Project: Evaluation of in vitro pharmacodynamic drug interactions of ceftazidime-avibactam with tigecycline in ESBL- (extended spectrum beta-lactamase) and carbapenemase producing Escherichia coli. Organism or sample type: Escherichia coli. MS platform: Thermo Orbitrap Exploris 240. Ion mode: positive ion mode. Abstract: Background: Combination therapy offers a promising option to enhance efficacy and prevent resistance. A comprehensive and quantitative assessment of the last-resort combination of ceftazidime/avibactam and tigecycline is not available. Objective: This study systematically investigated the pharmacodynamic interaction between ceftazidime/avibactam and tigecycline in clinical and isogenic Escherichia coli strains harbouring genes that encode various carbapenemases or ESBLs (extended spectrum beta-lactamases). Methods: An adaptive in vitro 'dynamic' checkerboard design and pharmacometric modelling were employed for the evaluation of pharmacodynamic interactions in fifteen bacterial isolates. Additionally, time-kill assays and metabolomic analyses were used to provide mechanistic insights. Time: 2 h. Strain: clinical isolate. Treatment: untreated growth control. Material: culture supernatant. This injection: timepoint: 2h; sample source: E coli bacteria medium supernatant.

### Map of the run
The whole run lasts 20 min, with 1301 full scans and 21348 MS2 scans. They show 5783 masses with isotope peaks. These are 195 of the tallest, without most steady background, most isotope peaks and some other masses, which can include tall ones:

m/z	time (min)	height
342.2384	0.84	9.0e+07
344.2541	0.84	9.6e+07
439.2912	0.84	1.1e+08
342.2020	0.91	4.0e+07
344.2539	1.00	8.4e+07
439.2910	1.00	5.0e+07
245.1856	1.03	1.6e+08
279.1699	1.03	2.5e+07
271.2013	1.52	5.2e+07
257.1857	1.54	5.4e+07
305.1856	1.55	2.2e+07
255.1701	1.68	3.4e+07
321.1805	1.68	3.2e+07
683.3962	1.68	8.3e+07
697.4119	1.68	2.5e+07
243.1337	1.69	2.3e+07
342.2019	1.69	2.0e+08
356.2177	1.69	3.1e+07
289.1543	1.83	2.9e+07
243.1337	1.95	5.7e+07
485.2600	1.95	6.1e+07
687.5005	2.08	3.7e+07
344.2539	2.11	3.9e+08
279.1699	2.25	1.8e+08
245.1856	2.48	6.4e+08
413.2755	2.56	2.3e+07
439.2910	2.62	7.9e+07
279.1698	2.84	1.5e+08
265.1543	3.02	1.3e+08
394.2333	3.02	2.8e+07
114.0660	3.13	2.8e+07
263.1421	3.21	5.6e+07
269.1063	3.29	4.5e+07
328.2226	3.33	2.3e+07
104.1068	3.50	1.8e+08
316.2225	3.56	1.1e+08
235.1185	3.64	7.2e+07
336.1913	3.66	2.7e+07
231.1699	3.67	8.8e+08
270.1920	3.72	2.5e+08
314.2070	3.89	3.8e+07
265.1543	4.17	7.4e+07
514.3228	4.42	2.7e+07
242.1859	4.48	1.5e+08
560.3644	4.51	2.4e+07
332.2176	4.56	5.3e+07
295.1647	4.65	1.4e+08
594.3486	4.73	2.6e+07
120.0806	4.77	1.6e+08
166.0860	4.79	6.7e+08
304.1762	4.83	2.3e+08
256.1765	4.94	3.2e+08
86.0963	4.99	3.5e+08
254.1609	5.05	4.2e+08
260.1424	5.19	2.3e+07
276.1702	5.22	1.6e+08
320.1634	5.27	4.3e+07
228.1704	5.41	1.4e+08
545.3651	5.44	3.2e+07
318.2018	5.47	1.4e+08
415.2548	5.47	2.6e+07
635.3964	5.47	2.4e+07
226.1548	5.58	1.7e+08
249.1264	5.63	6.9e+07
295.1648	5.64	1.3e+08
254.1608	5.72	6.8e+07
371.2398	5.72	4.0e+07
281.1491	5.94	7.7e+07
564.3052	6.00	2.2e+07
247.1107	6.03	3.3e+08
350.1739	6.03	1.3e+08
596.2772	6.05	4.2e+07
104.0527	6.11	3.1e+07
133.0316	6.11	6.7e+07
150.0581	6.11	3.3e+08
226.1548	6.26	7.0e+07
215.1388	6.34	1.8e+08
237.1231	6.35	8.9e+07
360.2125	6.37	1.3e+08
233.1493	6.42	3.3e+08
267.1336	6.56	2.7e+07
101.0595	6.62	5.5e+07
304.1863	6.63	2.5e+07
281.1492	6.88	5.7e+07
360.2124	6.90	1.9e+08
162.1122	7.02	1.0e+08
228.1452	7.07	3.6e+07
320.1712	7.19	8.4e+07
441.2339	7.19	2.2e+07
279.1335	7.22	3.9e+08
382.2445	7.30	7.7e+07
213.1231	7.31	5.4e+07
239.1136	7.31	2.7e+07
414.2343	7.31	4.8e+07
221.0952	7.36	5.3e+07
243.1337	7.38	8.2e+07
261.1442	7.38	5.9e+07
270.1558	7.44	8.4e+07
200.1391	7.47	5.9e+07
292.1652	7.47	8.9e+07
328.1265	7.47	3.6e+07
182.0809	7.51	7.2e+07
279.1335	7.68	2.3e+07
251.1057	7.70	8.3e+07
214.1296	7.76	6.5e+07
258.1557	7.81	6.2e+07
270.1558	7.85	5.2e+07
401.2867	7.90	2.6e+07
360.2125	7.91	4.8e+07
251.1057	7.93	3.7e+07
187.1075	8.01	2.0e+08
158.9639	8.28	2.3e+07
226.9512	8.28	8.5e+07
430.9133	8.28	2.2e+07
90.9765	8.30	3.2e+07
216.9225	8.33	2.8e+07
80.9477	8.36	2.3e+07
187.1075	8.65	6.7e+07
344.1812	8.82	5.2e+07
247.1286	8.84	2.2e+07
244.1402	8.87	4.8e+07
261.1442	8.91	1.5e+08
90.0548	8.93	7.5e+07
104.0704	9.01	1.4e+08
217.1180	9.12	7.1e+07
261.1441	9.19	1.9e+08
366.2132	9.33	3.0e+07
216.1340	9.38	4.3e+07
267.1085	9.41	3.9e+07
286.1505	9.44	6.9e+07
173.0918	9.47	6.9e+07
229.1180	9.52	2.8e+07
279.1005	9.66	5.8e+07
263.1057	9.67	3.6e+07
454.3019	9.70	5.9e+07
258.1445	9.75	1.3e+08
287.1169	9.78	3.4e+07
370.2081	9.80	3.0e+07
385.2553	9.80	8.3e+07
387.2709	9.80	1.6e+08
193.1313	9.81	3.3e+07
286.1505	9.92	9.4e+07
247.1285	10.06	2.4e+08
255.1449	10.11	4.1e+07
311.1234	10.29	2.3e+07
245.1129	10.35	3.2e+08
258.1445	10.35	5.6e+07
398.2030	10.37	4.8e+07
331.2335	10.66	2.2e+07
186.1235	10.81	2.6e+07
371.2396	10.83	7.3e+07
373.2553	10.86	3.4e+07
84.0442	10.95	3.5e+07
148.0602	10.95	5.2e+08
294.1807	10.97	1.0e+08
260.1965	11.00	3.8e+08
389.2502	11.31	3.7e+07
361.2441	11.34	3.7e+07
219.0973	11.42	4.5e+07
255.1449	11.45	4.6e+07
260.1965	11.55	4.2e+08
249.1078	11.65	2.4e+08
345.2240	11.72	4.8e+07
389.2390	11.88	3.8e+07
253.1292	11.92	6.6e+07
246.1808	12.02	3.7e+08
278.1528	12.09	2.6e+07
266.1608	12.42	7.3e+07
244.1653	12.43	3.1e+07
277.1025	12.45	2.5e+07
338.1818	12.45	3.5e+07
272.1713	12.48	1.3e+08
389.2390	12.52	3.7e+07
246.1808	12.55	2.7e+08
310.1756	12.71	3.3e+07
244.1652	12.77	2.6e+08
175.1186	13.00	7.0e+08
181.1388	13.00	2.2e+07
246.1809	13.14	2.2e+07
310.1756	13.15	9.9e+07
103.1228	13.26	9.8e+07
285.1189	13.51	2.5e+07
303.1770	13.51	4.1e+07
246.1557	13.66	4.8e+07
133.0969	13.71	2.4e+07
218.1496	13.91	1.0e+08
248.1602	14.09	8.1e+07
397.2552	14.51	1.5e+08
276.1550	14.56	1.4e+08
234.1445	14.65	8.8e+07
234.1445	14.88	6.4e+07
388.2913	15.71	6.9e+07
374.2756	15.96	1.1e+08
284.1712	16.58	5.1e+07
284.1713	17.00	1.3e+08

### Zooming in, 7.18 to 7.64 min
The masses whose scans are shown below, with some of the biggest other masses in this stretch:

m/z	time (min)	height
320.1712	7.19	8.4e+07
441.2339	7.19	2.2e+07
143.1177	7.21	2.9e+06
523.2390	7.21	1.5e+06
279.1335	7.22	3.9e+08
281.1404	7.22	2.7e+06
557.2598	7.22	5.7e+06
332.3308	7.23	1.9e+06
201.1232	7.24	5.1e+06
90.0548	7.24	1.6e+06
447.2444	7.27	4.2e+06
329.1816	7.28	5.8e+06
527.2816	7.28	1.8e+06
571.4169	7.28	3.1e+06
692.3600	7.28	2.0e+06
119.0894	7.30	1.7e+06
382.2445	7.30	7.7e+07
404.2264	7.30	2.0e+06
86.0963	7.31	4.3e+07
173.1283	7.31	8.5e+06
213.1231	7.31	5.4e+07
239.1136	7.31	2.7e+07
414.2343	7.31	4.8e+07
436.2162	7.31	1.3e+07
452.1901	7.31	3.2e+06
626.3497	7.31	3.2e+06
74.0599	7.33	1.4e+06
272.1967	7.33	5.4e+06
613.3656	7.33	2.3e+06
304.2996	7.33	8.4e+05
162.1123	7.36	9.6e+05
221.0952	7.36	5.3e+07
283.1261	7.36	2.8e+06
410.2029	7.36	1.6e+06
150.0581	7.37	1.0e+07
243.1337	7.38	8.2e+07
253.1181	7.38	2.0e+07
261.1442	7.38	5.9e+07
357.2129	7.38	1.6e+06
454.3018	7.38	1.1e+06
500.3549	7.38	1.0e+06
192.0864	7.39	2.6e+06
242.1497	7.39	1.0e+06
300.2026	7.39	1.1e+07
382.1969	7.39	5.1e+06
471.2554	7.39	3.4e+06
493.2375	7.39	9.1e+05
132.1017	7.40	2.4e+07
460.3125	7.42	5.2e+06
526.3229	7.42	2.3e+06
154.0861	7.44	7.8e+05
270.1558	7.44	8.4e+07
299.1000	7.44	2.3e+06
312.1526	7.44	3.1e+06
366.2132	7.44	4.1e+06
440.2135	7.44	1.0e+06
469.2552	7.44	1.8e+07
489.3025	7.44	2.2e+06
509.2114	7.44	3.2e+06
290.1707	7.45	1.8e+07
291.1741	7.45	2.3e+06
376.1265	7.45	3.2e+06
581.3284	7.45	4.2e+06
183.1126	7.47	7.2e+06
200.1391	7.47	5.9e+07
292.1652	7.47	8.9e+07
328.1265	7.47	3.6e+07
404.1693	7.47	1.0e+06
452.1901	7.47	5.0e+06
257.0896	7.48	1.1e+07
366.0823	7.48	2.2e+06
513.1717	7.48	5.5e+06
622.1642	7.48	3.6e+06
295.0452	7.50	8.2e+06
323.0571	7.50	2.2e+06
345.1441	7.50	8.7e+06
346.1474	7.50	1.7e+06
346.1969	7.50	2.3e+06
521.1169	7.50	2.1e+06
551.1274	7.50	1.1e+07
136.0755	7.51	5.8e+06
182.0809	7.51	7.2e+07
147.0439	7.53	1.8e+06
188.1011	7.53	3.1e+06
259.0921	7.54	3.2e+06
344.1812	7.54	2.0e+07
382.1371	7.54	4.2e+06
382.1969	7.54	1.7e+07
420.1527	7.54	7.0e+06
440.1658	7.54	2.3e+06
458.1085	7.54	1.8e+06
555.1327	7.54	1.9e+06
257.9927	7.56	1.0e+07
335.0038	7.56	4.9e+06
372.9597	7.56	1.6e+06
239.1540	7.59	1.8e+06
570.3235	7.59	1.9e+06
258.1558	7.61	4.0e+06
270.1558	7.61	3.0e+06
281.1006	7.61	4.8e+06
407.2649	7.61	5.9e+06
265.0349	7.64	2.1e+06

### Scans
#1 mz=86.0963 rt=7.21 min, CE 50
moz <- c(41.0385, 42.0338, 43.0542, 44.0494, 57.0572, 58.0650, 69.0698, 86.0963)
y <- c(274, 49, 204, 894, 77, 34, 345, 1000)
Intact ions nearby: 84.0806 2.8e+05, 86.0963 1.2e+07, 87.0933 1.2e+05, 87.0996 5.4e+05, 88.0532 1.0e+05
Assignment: Ion formula C5H12N+; adduct and structure open. (p = 1.00).
Assigned peaks:
- 86.0963 C5H12N+ (precursor)
- 69.0698 C5H9+
- 44.0494 C2H6N+
- 43.0542 C3H7+
- 42.0338 C2H4N+
- 41.0385 C3H5+

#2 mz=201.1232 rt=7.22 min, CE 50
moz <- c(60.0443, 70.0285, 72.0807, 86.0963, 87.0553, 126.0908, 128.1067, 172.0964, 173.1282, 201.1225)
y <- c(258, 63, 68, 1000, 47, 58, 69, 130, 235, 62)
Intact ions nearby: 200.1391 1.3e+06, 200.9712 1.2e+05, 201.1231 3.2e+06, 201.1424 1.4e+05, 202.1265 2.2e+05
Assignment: Ion formula C9H17N2O3+; adduct and structure open. (p = 1.00).
Assigned peaks:
- 201.1225 C9H17N2O3+ (precursor)
- 173.1282 C8H17N2O2+
- 172.0964 C8H14NO3+
- 128.1067 C7H14NO+
- 126.0908 C7H12NO+
- 87.0553 C3H7N2O+
- 86.0963 C5H12N+
- 72.0807 C4H10N+
- 70.0285 C3H4NO+
- 60.0443 C2H6NO+

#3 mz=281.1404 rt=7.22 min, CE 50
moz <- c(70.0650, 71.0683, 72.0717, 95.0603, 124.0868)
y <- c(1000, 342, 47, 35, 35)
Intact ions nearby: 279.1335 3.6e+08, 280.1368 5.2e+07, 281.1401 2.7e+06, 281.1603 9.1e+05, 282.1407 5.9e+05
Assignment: Tentative composition C14H19N2O4+. What was isolated is the M+2 isotope of that ion. (p = 0.65)

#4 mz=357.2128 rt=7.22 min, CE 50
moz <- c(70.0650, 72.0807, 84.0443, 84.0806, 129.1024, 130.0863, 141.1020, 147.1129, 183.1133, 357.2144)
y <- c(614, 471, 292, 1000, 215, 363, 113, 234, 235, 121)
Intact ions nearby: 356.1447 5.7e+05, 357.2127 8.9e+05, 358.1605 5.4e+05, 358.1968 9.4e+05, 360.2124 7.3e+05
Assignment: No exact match. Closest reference: PyroGlu-Pro-Lys, NCCCCC(NC(=O)C1CCCN1C(=O)C1CCC(=O)N1)C(=O)O ([M+H]+ 355.1976), shifted by +2.0157 (+H2). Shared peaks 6, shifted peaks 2. Likely C16H28N4O5, observed as [M+H]+. Reads as two more hydrogens (a reduced form). The link is tentative.
Assigned peaks:
- 357.2144 C16H29N4O5+ (precursor)
- 183.1133 C9H15N2O2+
- 147.1129 C6H15N2O2+
- 130.0863 C6H12NO2+
- 129.1024 C6H13N2O+
- 84.0806 C5H10N+
- 84.0443 C4H6NO+
- 72.0807 C4H10N+
- 70.0650 C4H8N+

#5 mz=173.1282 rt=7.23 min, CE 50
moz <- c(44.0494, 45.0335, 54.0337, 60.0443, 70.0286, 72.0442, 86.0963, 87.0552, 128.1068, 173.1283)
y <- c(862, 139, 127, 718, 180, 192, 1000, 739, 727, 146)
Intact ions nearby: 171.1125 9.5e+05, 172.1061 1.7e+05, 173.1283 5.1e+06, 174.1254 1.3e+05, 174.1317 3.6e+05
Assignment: Ion formula C8H17N2O2+; adduct and structure open. (p = 0.95).
Assigned peaks:
- 173.1283 C8H17N2O2+ (precursor)
- 128.1068 C7H14NO+
- 87.0552 C3H7N2O+
- 86.0963 C5H12N+
- 72.0442 C3H6NO+
- 70.0286 C3H4NO+
- 60.0443 C2H6NO+
- 54.0337 C3H4N+
- 45.0335 C2H5O+
- 44.0494 C2H6N+

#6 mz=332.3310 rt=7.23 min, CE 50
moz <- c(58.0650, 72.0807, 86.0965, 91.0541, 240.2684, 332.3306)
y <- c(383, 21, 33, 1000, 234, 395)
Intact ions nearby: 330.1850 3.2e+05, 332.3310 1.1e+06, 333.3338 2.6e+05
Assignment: Ion formula C23H42N+; adduct and structure open. (p = 1.00).
Assigned peaks:
- 332.3306 C23H42N+ (precursor)
- 240.2684 C16H34N+
- 91.0541 C7H7+
- 58.0650 C3H8N+

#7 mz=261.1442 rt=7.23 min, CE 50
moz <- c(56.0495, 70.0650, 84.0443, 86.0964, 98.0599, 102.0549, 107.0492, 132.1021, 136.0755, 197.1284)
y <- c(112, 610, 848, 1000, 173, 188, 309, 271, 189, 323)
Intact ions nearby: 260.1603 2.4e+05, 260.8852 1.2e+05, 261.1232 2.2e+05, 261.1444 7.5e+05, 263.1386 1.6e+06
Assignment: Ion C11H21N2O5+, likely [M+H]+ of C11H20N2O5; structure open. (p = 0.96).
Assigned peaks:
- 197.1284 C10H17N2O2+
- 136.0755 C8H10NO+
- 132.1021 C6H14NO2+
- 107.0492 C7H7O+
- 102.0549 C4H8NO2+
- 98.0599 C5H8NO+
- 86.0964 C5H12N+
- 84.0443 C4H6NO+
- 70.0650 C4H8N+
- 56.0495 C3H6N+
Possible structures for C11H20N2O5 [M+H]+ (probability):
- Glu-Leu, CC(C)CC(NC(=O)C(N)CCC(=O)O)C(=O)O 0.28
- glutamylisoleucine, CCC(C)C(NC(=O)C(N)CCC(=O)O)C(=O)O 0.06
- other 0.66

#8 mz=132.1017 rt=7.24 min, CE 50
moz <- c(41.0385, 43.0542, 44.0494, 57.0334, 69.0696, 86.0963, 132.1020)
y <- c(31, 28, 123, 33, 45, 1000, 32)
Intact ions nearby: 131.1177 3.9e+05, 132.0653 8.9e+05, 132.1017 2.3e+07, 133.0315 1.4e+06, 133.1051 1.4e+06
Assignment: [M+H]+ of C6H13NO2. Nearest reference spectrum Leucine, CC(C)CC(N)C(=O)O; the fit is partial, so an isomer is as likely. The isomer Norleucine (CCCCC(N)C(=O)O) fits about as well. (Organic acids and derivatives > Carboxylic acids and derivatives).
Assigned peaks:
- 132.1020 C6H14NO2+ (precursor)
- 86.0963 C5H12N+
- 69.0696 C5H9+
- 44.0494 C2H6N+
- 43.0542 C3H7+
- 41.0385 C3H5+

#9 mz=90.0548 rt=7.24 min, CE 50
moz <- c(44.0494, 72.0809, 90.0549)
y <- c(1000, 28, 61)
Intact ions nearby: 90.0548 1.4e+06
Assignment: Ion formula C3H8NO2+; adduct and structure open. Possibly formed in the source. (p = 1.00).
Assigned peaks:
- 90.0549 C3H8NO2+ (precursor)
- 44.0494 C2H6N+

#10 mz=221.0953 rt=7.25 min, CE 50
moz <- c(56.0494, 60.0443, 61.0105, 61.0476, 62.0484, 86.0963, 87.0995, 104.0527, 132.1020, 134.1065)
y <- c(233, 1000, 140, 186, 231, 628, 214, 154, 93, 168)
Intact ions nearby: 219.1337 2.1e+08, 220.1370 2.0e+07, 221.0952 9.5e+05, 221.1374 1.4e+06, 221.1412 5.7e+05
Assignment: Ion C8H17N2O3S+, likely [M+H]+ of C8H16N2O3S; structure open. (p = 0.99). Class: Carboxylic acids and derivatives.
Assigned peaks:
- 132.1020 C6H14NO2+
- 104.0527 C4H10NS+
- 86.0963 C5H12N+
- 61.0105 C2H5S+
- 60.0443 C2H6NO+
- 56.0494 C3H6N+
Possible structures for C8H16N2O3S [M+H]+ (probability):
- Alanyl-methionine, CSCCC(NC(=O)C(C)N)C(=O)O 0.45
- other 0.55

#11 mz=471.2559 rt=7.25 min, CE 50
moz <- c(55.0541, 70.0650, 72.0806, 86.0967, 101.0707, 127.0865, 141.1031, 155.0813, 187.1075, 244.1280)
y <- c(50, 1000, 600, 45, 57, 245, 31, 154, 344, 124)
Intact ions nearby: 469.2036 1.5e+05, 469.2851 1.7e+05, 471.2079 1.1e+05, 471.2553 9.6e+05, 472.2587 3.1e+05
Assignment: Ion formula C20H35N6O7+; adduct and structure open. (p = 0.96). Class: Polypeptides.
Assigned peaks:
- 244.1280 C10H18N3O4+
- 187.1075 C8H15N2O3+
- 155.0813 C7H11N2O2+
- 127.0865 C6H11N2O+
- 101.0707 C4H9N2O+
- 86.0967 C5H12N+
- 72.0806 C4H10N+
- 70.0650 C4H8N+
- 55.0541 C4H7+

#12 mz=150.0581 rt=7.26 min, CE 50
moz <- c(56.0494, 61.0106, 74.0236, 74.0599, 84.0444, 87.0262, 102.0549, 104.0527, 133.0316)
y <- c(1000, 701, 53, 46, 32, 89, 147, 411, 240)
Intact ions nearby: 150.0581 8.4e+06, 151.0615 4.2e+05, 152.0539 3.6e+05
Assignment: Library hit: Methionine; C5H11NO2S; [M+H]+; CSCCC(N)C(=O)O. Class: Organic acids and derivatives > Carboxylic acids and derivatives.
Assigned peaks:
- 133.0316 C5H9O2S+
- 104.0527 C4H10NS+
- 102.0549 C4H8NO2+
- 87.0262 C4H7S+
- 84.0444 C4H6NO+
- 74.0599 C3H8NO+
- 74.0236 C2H4NO2+
- 61.0106 C2H5S+
- 56.0494 C3H6N+

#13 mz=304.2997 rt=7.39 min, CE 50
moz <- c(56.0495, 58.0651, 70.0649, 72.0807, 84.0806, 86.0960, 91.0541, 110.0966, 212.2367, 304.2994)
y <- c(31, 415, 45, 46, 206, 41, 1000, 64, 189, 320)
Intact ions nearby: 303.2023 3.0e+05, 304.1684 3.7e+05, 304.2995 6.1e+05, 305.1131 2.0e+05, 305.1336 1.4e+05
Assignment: Ion formula C21H38N+; adduct and structure open. (p = 1.00). Class: Benzene and substituted derivatives.
Assigned peaks:
- 304.2994 C21H38N+ (precursor)
- 212.2367 C14H30N+
- 110.0966 C7H12N+
- 91.0541 C7H7+
- 86.0960 C5H12N+
- 84.0806 C5H10N+
- 72.0807 C4H10N+
- 70.0649 C4H8N+
- 58.0651 C3H8N+

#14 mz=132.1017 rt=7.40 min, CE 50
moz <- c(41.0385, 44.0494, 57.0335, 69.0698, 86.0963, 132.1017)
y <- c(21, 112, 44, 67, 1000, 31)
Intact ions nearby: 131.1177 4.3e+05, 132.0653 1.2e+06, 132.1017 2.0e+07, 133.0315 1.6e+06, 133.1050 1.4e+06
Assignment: Formula C6H13NO2, ion [M+H]+. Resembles Leucine (OC(=O)C(N)CC(C)C) but not peak for peak; possibly an isomer. The isomer Norleucine (CCCCC(N)C(=O)O) fits about as well. Class: Organic acids and derivatives > Carboxylic acids and derivatives.
Assigned peaks:
- 132.1017 C6H14NO2+ (precursor)
- 86.0963 C5H12N+
- 69.0698 C5H9+
- 44.0494 C2H6N+
- 41.0385 C3H5+

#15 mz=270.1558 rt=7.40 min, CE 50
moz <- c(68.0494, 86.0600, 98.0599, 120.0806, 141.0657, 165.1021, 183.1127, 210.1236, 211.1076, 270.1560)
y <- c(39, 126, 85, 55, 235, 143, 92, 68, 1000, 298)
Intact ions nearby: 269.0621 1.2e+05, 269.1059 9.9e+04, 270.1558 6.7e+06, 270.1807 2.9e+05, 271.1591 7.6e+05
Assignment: Ion C11H20N5O3+, likely [M+H]+ of C11H19N5O3; structure open. (p = 0.97).
Assigned peaks:
- 270.1560 C11H20N5O3+ (precursor)
- 211.1076 C10H15N2O3+
- 210.1236 C10H16N3O2+
- 183.1127 C9H15N2O2+
- 165.1021 C9H13N2O+
- 141.0657 C6H9N2O2+
- 120.0806 C8H10N+
- 98.0599 C5H8NO+
- 86.0600 C4H8NO+
Possible structures for C11H19N5O3 [M+H]+ (probability):
- N=C(N)NCCCC1NC(=O)C2CC(O)CN2C1=O (in silico) 0.20
- other 0.80

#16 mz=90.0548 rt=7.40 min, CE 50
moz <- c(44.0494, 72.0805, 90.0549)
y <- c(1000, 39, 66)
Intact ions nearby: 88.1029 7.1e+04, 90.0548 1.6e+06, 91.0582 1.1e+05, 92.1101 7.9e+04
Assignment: Ion formula C3H8NO2+; adduct and structure open. (p = 0.99).
Assigned peaks:
- 90.0549 C3H8NO2+ (precursor)
- 44.0494 C2H6N+

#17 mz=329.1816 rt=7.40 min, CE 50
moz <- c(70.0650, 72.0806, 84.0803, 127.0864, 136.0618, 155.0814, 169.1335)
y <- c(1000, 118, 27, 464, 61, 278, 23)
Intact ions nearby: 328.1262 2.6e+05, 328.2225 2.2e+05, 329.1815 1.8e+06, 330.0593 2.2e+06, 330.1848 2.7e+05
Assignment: Ion C14H25N4O5+, likely [M+H]+ of C14H24N4O5; structure open. (p = 0.97). Class: Polypeptides.
Assigned peaks:
- 155.0814 C7H11N2O2+
- 127.0864 C6H11N2O+
- 72.0806 C4H10N+
- 70.0650 C4H8N+
Possible structures for C14H24N4O5 [M+H]+ (probability):
- CC(C)C(NC(=O)C1CCCN1C(=O)CN)C(=O)NCC(=O)O (in silico) 0.20
- other 0.80

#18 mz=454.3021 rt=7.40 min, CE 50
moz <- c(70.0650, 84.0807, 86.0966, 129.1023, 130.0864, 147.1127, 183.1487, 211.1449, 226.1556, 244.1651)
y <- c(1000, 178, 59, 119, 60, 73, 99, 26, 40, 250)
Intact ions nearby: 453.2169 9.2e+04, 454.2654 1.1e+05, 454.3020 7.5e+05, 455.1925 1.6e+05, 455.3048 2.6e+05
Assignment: Ion formula C22H40N5O5+; adduct and structure open. (p = 1.00). Class: Polypeptides.
Assigned peaks:
- 244.1651 C11H22N3O3+
- 226.1556 C11H20N3O2+
- 183.1487 C10H19N2O+
- 147.1127 C6H15N2O2+
- 130.0864 C6H12NO2+
- 129.1023 C6H13N2O+
- 86.0966 C5H12N+
- 84.0807 C5H10N+
- 70.0650 C4H8N+

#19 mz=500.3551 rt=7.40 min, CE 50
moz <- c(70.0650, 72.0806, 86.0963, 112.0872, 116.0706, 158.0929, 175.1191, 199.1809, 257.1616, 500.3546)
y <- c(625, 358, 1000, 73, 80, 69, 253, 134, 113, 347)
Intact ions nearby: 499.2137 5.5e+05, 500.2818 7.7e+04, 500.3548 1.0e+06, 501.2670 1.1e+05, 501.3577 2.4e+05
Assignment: Ion formula C23H46N7O5+; adduct and structure open. (p = 0.99).
Assigned peaks:
- 500.3546 C23H46N7O5+ (precursor)
- 199.1809 C11H23N2O+
- 175.1191 C6H15N4O2+
- 158.0929 C6H12N3O2+
- 116.0706 C5H10NO2+
- 112.0872 C5H10N3+
- 86.0963 C5H12N+
- 72.0806 C4H10N+
- 70.0650 C4H8N+

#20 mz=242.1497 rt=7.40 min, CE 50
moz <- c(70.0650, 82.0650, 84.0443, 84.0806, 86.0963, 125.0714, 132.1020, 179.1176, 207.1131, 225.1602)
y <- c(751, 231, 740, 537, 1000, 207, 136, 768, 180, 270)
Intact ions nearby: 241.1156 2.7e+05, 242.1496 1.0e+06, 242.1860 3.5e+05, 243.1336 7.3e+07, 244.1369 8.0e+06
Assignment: Tentative composition C11H20N3O3+. (p = 0.53).
Assigned peaks:
- 207.1131 C11H15N2O2+
- 179.1176 C10H15N2O+
- 132.1020 C6H14NO2+
- 125.0714 C6H9N2O+
- 86.0963 C5H12N+
- 84.0806 C5H10N+
- 84.0443 C4H6NO+
- 82.0650 C5H8N+
- 70.0650 C4H8N+

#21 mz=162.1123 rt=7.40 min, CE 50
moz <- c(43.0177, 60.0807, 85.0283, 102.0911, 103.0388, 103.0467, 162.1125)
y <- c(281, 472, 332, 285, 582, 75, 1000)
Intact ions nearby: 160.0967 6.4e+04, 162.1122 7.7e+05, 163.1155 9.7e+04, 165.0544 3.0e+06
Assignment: Ion formula C7H16NO3+; adduct and structure open. (p = 1.00). Class: Organonitrogen compounds.
Assigned peaks:
- 162.1125 C7H16NO3+ (precursor)
- 103.0388 C4H7O3+
- 102.0911 C5H12NO+
- 85.0283 C4H5O2+
- 60.0807 C3H10N+
- 43.0177 C2H3O+

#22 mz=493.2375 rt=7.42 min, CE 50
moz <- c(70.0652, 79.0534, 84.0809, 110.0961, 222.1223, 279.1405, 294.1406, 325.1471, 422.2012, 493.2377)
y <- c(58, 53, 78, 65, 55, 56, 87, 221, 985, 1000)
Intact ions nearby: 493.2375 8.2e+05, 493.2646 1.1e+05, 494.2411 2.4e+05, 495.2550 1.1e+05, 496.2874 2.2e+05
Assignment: Tentative composition C20H34N6NaO7+. (p = 0.75).
Assigned peaks:
- 493.2377 C20H34N6NaO7+ (precursor)
- 422.2012 C17H29N5NaO6+
- 294.1406 C9H20N5O6+
- 279.1405 C8H19N6O5+
- 110.0961 C7H12N+
- 84.0809 C5H10N+
- 79.0534 C6H7+
- 70.0652 C4H8N+

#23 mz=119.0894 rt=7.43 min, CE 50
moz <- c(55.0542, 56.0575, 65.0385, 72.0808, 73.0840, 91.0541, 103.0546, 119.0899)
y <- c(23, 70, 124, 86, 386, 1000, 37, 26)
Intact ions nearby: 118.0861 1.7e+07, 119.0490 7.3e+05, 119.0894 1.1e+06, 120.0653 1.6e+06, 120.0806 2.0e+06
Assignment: Losses from the precursor: CH2O2 to 73.0840. No formula scored well. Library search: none.

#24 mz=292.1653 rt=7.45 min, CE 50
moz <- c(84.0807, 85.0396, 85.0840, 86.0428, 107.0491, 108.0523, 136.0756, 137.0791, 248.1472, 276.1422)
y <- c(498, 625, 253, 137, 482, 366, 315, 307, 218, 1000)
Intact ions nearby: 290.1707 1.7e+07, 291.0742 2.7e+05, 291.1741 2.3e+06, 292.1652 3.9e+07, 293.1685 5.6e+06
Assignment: Tentative composition C15H22N3O3+. (p = 0.68).
Assigned peaks:
- 136.0756 C8H10NO+
- 107.0491 C7H7O+
- 85.0396 C3H5N2O+
- 84.0807 C5H10N+
Possible structures for C15H21N3O3 [M+H]+ (probability):
- NCCCCC1NC(=O)C(Cc2ccc(O)cc2)NC1=O (in silico) 0.10
- other 0.90

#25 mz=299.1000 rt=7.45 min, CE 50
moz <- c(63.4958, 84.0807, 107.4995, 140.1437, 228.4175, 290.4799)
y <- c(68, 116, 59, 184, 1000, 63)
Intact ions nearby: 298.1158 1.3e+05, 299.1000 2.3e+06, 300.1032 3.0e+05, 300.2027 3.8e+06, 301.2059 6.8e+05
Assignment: Ion formula C11H20KN2O5+; adduct and structure open. This ion alone may not settle the call. Some main peaks are unassigned, so the spectrum may be mixed.

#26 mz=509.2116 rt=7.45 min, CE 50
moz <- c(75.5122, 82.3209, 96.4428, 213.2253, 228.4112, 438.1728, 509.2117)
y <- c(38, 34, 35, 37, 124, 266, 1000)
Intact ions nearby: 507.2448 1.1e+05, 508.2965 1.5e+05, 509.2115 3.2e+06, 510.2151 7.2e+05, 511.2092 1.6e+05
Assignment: Tentative composition C23H30N6NaO6+. A better scan would help confirm this.

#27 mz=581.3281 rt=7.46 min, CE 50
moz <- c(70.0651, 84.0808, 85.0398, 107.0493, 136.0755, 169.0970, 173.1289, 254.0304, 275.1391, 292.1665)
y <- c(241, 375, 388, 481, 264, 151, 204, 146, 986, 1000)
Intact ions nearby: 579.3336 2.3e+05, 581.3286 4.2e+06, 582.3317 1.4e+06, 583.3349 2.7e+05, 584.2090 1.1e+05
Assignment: Fragments with one fitting formula: 169.0970 C8H13N2O2+, 136.0755 C8H10NO+, 107.0493 C7H7O+, 85.0398 C3H5N2O+, 84.0808 C5H10N+, 70.0651 C4H8N+. Possible markers: 136.0755 (tyrosine immonium), 84.0808 (lysine or pipecolate immonium), 70.0651 (proline immonium). Tentative formulas, best first: C27H45N6O8+ 0.14; C26H49N2O12+ 0.08. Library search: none.

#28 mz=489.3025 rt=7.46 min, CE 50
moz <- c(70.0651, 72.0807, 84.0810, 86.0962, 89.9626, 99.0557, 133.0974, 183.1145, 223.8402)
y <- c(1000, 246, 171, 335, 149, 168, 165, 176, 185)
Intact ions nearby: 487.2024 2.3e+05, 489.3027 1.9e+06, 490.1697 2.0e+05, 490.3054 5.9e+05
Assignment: Fragments with one fitting formula: 133.0974 C5H13N2O2+, 86.0962 C5H12N+, 84.0810 C5H10N+, 72.0807 C4H10N+, 70.0651 C4H8N+. Possible markers: 86.0962 (leucine or isoleucine immonium), 84.0810 (lysine or pipecolate immonium), 70.0651 (proline immonium). No formula scored well. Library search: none.

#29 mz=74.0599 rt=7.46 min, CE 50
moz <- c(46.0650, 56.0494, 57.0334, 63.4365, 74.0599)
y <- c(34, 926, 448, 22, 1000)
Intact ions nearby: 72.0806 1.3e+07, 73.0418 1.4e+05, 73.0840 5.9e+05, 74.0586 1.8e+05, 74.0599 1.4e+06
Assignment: Ion C3H8NO+, likely [M+H]+ of C3H7NO; structure open. (p = 0.89).
Assigned peaks:
- 74.0599 C3H8NO+ (precursor)
- 57.0334 C3H5O+
- 56.0494 C3H6N+
Possible structures for C3H7NO [M+H]+ (probability):
- Aminoacetone, CC(=O)CN 0.39
- Propanamide, CCC(N)=O 0.09
- 2-aminoprop-2-en-1-ol, C=C(N)CO 0.03
- other 0.49

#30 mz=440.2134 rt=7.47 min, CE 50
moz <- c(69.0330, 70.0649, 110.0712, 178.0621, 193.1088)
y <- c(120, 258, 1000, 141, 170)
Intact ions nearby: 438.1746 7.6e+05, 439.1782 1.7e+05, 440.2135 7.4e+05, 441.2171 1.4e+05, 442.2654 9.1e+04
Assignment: Fragments with one fitting formula: 110.0712 C5H8N3+, 70.0649 C4H8N+, 69.0330 C4H5O+. Possible markers: 110.0712 (histidine immonium), 70.0649 (proline immonium). No formula scored well. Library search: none.

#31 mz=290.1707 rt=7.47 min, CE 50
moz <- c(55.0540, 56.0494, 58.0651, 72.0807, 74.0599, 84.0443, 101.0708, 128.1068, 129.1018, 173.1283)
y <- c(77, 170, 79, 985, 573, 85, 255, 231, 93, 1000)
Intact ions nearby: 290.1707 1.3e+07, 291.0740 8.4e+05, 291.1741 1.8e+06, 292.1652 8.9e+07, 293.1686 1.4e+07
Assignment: [M+H]+ of C12H23N3O5; a weak lead is Thr-Val-Ala, CC(NC(=O)C(NC(=O)C(N)C(C)O)C(C)C)C(=O)O or something close to it. (p = 0.61).
Assigned peaks:
- 173.1283 C8H17N2O2+
- 129.1018 C6H13N2O+
- 128.1068 C7H14NO+
- 101.0708 C4H9N2O+
- 84.0443 C4H6NO+
- 74.0599 C3H8NO+
- 72.0807 C4H10N+
- 58.0651 C3H8N+
- 56.0494 C3H6N+
- 55.0540 C4H7+

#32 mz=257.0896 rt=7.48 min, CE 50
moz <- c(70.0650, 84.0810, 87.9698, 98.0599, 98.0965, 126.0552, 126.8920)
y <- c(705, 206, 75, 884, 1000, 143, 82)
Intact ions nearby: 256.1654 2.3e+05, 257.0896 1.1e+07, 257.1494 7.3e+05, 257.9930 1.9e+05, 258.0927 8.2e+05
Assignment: Ion C9H18KN2O4+, likely [M+K]+ of C9H18N2O4; structure open. (p = 0.81). Class: Carboxylic acids and derivatives. This ion alone may not settle the call.
Assigned peaks:
- 126.0552 C6H8NO2+
- 98.0965 C6H12N+
- 98.0599 C5H8NO+
- 84.0810 C5H10N+
- 70.0650 C4H8N+

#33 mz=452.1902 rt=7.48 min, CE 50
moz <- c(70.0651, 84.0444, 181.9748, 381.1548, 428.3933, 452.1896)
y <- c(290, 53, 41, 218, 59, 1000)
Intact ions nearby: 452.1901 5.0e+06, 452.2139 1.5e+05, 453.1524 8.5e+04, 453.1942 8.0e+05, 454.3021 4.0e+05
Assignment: [M+K]+ of C18H31N5O6; a weak lead is CC(N)C(=O)NC(C(=O)NCC(=O)N1CCCC1C(=O)NC(C)C(=O)O)C(C)C or something close to it. (p = 0.50). Class: Polypeptides. This ion alone may not settle the call.
Assigned peaks:
- 452.1896 C18H31KN5O6+ (precursor)
- 84.0444 C4H6NO+
- 70.0651 C4H8N+

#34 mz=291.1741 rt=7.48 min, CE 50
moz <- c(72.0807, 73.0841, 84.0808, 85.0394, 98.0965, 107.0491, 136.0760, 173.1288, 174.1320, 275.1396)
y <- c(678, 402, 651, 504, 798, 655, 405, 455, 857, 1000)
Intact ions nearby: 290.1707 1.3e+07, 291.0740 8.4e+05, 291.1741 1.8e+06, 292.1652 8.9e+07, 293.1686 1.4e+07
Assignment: Ion formula C12H24N3O5+; adduct and structure open. What was isolated is the M+1 isotope of that ion. (p = 0.98)

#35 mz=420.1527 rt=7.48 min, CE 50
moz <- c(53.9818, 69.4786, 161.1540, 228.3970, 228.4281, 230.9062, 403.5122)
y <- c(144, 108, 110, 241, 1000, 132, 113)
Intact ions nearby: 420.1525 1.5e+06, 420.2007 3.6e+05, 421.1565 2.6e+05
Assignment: Ion formula C18H27KN3O6+; adduct and structure open. This ion alone may not settle the call. Some main peaks are unassigned, so the spectrum may be mixed.

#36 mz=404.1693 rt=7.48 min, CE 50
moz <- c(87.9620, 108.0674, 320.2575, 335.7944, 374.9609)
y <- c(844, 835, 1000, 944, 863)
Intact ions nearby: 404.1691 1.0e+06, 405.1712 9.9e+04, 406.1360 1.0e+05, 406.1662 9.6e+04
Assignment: Ion formula C17H27KN5O4+; adduct and structure open. This ion alone may not settle the call. Some main peaks are unassigned, so the spectrum may be mixed.

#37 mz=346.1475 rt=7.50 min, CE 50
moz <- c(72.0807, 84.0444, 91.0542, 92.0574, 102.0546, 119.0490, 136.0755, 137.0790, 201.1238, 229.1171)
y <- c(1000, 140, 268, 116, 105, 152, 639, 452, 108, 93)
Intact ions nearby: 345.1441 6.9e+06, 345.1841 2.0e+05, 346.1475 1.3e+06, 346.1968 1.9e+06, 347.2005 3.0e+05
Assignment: Likely Tyr-Tyr, NC(Cc1ccc(O)cc1)C(=O)NC(Cc1ccc(O)cc1)C(=O)O or a close isomer (C18H20N2O5, [M+H]+). (p = 0.78) Class: Carboxylic acids and derivatives. What was isolated is the M+1 isotope of that ion. The spectrum may be mixed.

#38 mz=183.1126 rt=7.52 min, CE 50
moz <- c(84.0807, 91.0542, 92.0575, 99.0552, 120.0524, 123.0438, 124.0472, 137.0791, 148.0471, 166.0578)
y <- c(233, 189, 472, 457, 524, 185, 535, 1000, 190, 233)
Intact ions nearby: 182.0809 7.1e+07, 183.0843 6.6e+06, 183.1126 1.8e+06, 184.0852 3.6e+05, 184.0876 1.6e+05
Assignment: Ion formula C9H15N2O2+; adduct and structure open. Some main peaks are unassigned, so the spectrum may be mixed. The spectrum may be mixed.

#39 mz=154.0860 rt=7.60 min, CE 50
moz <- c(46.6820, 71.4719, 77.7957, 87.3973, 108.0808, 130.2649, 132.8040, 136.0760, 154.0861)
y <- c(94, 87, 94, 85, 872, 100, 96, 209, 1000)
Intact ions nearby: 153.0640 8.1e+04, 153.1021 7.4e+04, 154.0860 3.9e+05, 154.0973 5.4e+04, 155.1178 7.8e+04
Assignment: Ion formula C8H12NO2+; adduct and structure open. (p = 1.00).
Assigned peaks:
- 154.0861 C8H12NO2+ (precursor)
- 136.0760 C8H10NO+
- 108.0808 C7H10N+

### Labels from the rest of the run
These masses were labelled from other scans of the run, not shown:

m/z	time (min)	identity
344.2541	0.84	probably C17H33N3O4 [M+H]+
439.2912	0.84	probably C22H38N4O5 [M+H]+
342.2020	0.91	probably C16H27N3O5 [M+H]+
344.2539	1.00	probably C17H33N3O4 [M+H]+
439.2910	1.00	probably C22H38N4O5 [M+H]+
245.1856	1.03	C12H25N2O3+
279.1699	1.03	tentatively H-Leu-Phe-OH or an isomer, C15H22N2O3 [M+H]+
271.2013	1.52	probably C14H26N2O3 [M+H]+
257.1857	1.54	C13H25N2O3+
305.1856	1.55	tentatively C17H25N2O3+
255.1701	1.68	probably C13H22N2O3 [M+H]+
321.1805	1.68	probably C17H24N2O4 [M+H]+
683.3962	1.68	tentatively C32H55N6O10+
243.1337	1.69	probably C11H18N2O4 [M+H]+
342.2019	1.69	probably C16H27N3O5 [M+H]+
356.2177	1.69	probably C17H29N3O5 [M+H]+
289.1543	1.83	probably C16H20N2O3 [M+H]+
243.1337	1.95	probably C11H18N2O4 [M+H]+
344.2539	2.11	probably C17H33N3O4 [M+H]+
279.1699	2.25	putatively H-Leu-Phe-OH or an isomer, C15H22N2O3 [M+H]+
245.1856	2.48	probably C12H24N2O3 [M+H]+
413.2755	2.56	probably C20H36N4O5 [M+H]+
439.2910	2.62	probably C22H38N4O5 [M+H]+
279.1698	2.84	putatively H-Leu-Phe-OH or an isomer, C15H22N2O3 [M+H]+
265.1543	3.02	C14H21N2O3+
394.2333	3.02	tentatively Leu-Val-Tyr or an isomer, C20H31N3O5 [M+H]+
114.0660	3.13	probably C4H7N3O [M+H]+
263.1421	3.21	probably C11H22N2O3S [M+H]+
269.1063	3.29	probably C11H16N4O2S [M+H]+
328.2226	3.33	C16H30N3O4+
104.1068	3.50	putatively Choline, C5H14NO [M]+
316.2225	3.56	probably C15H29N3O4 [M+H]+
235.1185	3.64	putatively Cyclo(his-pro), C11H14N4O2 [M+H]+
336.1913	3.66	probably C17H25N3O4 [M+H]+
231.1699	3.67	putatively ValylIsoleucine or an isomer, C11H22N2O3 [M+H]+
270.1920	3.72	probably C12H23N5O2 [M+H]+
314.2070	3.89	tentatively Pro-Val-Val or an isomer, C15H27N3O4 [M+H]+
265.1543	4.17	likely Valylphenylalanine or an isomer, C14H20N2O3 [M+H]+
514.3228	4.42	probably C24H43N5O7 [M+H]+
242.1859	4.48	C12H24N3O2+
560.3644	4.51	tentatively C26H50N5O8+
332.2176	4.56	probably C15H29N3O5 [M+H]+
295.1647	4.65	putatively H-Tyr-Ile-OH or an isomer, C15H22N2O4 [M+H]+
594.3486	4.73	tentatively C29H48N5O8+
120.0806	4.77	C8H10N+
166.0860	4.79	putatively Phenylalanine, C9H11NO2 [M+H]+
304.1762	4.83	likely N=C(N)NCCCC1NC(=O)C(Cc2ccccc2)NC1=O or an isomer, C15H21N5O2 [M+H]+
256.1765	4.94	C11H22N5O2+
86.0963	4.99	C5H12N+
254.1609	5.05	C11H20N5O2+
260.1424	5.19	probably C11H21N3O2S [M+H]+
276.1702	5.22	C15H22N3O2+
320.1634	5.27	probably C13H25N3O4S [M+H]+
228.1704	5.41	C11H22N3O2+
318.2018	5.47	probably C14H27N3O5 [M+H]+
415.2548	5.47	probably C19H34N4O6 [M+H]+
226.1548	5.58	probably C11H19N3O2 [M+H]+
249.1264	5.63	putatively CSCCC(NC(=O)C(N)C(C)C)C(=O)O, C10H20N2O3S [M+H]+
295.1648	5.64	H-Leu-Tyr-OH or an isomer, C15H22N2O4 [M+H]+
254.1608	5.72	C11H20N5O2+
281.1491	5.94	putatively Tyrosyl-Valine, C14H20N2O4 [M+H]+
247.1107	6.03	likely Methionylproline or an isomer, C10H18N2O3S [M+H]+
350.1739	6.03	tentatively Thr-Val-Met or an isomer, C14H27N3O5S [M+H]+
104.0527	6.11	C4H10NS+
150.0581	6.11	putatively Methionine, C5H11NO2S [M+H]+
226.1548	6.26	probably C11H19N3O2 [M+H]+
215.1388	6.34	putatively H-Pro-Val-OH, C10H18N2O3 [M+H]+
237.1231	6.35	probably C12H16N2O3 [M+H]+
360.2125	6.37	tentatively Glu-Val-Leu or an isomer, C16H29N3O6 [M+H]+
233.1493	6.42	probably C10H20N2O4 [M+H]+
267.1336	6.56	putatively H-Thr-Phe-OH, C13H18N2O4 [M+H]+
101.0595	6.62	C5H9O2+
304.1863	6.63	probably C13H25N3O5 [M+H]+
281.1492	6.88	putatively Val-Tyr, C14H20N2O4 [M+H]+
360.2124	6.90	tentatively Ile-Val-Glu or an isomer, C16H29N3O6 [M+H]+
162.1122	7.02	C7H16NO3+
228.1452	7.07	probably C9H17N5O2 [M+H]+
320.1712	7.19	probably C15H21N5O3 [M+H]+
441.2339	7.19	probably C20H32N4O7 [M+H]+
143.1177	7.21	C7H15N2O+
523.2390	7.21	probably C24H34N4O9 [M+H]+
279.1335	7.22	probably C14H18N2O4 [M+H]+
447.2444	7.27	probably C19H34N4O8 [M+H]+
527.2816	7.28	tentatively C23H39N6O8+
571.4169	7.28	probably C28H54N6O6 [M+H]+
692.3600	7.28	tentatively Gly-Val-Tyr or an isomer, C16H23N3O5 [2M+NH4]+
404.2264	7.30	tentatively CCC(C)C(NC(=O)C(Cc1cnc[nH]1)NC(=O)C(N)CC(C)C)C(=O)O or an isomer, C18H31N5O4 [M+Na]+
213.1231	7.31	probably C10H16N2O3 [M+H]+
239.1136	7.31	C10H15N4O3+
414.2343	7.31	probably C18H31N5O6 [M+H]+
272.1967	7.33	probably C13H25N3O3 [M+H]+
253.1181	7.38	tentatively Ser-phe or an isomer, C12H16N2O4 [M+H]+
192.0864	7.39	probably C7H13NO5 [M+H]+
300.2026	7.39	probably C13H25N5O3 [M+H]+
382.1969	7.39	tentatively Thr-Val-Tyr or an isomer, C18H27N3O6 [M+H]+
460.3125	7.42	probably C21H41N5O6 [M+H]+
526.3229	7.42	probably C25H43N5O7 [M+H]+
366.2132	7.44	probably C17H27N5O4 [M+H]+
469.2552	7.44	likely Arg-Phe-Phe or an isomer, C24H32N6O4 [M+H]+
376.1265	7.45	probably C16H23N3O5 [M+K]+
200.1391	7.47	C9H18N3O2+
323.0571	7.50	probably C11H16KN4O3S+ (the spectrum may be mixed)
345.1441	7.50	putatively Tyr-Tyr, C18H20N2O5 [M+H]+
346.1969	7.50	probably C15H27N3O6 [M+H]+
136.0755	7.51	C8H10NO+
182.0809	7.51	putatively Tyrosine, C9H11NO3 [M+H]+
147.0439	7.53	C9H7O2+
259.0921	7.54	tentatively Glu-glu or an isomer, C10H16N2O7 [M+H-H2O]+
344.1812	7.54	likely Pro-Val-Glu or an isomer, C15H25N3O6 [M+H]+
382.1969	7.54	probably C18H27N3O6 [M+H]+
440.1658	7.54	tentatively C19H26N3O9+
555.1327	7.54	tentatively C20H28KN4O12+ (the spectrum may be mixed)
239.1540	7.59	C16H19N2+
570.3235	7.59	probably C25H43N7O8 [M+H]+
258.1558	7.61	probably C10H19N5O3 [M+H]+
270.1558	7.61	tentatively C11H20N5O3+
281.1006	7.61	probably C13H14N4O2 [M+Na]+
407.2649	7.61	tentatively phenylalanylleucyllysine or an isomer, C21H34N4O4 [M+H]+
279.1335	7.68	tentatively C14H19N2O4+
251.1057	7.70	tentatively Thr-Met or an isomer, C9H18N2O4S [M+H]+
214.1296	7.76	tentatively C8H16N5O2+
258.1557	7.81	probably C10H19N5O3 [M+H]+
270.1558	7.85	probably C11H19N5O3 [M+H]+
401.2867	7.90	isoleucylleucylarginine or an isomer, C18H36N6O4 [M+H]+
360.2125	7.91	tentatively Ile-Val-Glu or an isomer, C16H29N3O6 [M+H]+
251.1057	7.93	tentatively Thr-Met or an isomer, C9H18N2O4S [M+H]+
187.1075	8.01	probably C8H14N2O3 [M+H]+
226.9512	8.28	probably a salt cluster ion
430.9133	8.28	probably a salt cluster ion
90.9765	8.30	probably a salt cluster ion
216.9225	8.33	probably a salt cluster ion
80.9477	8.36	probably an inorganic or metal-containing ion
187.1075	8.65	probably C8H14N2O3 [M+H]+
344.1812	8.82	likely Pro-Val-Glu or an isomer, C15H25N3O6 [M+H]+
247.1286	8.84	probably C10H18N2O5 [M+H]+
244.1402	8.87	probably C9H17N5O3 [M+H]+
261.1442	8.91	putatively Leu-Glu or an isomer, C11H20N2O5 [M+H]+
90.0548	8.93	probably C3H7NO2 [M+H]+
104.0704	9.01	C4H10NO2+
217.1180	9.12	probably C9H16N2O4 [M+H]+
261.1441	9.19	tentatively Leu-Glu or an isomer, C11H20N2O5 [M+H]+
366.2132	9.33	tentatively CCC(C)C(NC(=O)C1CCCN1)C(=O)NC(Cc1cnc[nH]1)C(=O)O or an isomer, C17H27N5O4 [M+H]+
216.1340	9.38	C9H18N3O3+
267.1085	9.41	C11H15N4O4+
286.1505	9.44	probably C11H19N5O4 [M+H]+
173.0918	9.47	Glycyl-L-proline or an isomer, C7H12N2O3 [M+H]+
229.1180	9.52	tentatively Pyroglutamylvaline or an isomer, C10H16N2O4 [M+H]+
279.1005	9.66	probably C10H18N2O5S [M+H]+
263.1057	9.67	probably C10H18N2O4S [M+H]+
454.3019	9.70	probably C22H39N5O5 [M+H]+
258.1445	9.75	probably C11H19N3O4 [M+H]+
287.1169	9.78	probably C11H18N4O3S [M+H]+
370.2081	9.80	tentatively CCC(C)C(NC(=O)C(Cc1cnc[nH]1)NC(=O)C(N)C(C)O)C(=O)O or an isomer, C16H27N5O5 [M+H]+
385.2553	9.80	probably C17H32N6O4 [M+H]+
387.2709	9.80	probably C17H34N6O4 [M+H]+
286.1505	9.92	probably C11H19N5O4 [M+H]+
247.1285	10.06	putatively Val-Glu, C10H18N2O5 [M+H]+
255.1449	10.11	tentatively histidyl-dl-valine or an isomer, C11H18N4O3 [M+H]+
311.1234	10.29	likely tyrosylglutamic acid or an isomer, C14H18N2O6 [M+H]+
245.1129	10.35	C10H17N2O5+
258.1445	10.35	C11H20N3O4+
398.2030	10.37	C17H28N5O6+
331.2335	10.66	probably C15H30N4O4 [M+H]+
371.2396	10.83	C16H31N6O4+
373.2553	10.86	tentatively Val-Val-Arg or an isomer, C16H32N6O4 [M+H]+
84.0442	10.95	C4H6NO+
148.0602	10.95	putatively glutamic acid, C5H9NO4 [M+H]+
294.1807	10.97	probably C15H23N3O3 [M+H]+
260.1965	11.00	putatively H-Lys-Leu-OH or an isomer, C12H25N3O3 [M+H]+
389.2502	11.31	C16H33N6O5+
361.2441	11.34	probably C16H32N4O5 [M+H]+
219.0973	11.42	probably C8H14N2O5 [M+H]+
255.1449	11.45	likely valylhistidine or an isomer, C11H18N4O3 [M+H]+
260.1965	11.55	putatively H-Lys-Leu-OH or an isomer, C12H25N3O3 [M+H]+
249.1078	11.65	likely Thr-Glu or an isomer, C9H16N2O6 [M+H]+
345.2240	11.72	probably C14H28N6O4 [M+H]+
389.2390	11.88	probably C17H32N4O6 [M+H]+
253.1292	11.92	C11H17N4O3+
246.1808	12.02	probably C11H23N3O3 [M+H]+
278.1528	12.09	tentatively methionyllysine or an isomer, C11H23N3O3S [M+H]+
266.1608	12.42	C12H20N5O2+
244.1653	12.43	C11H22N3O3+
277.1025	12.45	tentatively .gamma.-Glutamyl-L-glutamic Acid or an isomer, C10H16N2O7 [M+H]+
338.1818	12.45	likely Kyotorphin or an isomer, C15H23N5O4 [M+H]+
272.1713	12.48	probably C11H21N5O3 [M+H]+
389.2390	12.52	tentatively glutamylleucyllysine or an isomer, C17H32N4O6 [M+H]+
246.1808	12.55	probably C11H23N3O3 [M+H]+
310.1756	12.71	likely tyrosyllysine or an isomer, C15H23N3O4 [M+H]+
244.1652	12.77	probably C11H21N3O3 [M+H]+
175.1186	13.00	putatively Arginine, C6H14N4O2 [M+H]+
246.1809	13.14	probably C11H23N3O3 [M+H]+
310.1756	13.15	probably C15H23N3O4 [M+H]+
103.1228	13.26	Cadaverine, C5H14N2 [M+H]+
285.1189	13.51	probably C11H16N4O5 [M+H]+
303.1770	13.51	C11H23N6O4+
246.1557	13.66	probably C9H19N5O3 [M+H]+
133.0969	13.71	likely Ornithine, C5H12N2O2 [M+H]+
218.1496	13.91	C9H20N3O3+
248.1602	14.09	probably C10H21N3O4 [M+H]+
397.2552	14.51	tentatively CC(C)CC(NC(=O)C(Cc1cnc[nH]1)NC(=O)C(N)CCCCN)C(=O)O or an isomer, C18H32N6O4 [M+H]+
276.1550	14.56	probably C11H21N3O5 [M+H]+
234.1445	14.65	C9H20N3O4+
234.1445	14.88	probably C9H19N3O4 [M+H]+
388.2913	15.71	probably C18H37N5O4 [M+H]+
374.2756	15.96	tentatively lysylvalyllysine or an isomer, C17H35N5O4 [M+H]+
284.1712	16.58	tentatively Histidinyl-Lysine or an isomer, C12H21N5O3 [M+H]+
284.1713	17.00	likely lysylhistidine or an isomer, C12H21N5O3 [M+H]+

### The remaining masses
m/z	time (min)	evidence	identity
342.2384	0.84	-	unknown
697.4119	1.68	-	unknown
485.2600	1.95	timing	probably [2M+H]+ of the molecule that gives 243.1337 (C11H18N2O4)
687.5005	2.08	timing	probably [2M+H]+ of the molecule that gives 344.2539 (C17H33N3O4)
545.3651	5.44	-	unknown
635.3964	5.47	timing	probably [2M+H]+ of the molecule that gives 318.2018 (C14H27N3O5)
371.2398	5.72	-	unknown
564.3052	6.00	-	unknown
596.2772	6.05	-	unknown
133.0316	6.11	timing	probably [M+H-NH3]+ of the molecule that gives 150.0581 (putatively Methionine)
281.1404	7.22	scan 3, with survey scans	probably an isotope peak of 279.1335
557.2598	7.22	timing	probably [2M+H]+ of the molecule that gives 279.1335 (C14H18N2O4)
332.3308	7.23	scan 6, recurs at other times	C23H42N+ (perhaps background, or a peak's tail)
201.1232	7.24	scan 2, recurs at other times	C9H17N2O3+ (perhaps background, or a peak's tail)
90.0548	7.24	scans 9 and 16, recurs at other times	C3H8NO2+ (perhaps background, or a peak's tail)
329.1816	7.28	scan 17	probably C14H24N4O5 [M+H]+
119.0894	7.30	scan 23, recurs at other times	unknown (perhaps background, or a peak's tail)
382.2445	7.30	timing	probably [M+H]+ of the molecule that gives 404.2264 (C18H31N5O4)
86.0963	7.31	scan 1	C5H12N+
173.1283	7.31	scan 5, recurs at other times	C8H17N2O2+ (perhaps background, or a peak's tail)
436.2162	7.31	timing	probably [M+Na]+ of the molecule that gives 414.2343 (C18H31N5O6)
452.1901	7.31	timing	probably [M+K]+ of the molecule that gives 414.2343 (C18H31N5O6)
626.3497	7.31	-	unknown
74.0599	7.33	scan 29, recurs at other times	probably C3H7NO [M+H]+ (perhaps background, or a peak's tail)
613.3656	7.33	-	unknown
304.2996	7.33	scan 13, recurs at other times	C21H38N+ (perhaps background, or a peak's tail)
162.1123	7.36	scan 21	C7H16NO3+
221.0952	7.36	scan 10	probably C8H16N2O3S [M+H]+
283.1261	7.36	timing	probably [M+Na]+ of the molecule that gives 261.1442 (C11H20N2O5)
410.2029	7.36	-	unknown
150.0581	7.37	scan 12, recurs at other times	putatively Methionine, C5H11NO2S [M+H]+ (perhaps background, or a peak's tail)
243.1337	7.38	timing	probably [M+H-H2O]+ of the molecule that gives 261.1442 (C11H20N2O5)
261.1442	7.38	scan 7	probably C11H20N2O5 [M+H]+
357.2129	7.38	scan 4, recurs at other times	probably C16H28N4O5 [M+H]+ (perhaps background, or a peak's tail)
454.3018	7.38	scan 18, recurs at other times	C22H40N5O5+ (perhaps background, or a peak's tail)
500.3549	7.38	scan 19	C23H46N7O5+
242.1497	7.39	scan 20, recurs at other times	tentatively C11H20N3O3+ (perhaps background, or a peak's tail)
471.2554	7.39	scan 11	C20H35N6O7+
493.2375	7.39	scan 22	tentatively C20H34N6NaO7+
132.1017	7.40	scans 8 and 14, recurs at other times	tentatively Leucine or an isomer, C6H13NO2 [M+H]+ (perhaps background, or a peak's tail)
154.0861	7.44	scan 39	C8H12NO2+
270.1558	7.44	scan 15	probably C11H19N5O3 [M+H]+
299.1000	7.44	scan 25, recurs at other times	probably C11H20KN2O5+ (the spectrum may be mixed) (perhaps background, or a peak's tail)
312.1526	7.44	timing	probably [M+Na]+ of the molecule that gives 290.1707 (tentatively Thr-Val-Ala or an isomer)
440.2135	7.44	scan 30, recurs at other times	unknown (perhaps background, or a peak's tail)
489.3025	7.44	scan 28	unknown
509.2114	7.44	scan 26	tentatively C23H30N6NaO6+
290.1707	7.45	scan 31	tentatively Thr-Val-Ala or an isomer, C12H23N3O5 [M+H]+
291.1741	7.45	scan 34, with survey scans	probably an isotope peak of 290.1707
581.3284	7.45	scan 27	unknown
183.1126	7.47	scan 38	probably C9H15N2O2+ (the spectrum may be mixed)
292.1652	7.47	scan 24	tentatively C15H22N3O3+
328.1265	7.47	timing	probably [M+K]+ of the molecule that gives 290.1707 (tentatively Thr-Val-Ala or an isomer)
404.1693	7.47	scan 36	probably C17H27KN5O4+ (the spectrum may be mixed)
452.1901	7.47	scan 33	tentatively CC(N)C(=O)NC(C(=O)NCC(=O)N1CCCC1C(=O)NC(C)C(=O)O)C(C)C or an isomer, C18H31N5O6 [M+K]+
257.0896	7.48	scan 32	probably C9H18N2O4 [M+K]+
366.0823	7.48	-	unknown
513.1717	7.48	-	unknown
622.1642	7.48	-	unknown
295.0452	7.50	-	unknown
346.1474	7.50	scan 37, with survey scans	probably an isotope peak of 345.1441
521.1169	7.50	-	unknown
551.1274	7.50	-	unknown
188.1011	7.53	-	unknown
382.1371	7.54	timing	probably [M+K]+ of the molecule that gives 344.1812 (likely Pro-Val-Glu or an isomer)
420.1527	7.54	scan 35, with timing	probably [M+K]+ of the molecule that gives 382.1969 (C18H27N3O6)
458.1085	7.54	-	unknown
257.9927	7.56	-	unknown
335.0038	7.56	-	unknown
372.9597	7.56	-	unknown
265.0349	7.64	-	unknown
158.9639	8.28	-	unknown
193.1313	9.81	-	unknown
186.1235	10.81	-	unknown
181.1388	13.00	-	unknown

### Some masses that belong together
- At 1.95 min, 2 masses probably come from one molecule, C11H18N2O4: 243.1337 [M+H]+ and 485.2600 [2M+H]+.
- At 2.11 min, 2 masses probably come from one molecule, C17H33N3O4: 344.2539 [M+H]+ and 687.5005 [2M+H]+.
- At 5.47 min, 2 masses probably come from one molecule, C14H27N3O5: 318.2018 [M+H]+ and 635.3964 [2M+H]+.
- At 6.11 min, 2 masses probably come from one molecule, putatively Methionine (C5H11NO2S): 150.0581 [M+H]+ and 133.0316 [M+H-NH3]+.
- At 7.22 min, 2 masses probably come from one molecule, C14H18N2O4: 279.1335 [M+H]+ and 557.2598 [2M+H]+.
- At 7.30 min, 2 masses probably come from one molecule, tentatively CCC(C)C(NC(=O)C(Cc1cnc[nH]1)NC(=O)C(N)CC(C)C)C(=O)O or an isomer (C18H31N5O4): 404.2264 [M+Na]+ and 382.2445 [M+H]+.
- At 7.31 min, 3 masses probably come from one molecule, C18H31N5O6: 414.2343 [M+H]+, 436.2162 [M+Na]+ and 452.1901 [M+K]+.
- At 7.38 min, 3 masses probably come from one molecule, C11H20N2O5: 261.1442 [M+H]+, 283.1261 [M+Na]+ and 243.1337 [M+H-H2O]+.
- At 7.45 min, 3 masses probably come from one molecule, tentatively Thr-Val-Ala or an isomer (C12H23N3O5): 290.1707 [M+H]+, 312.1526 [M+Na]+ and 328.1265 [M+K]+.
- At 7.54 min, 2 masses probably come from one molecule, likely Pro-Val-Glu or an isomer (C15H25N3O6): 344.1812 [M+H]+ and 382.1371 [M+K]+.
- At 7.54 min, 2 masses probably come from one molecule, C18H27N3O6: 382.1969 [M+H]+ and 420.1527 [M+K]+.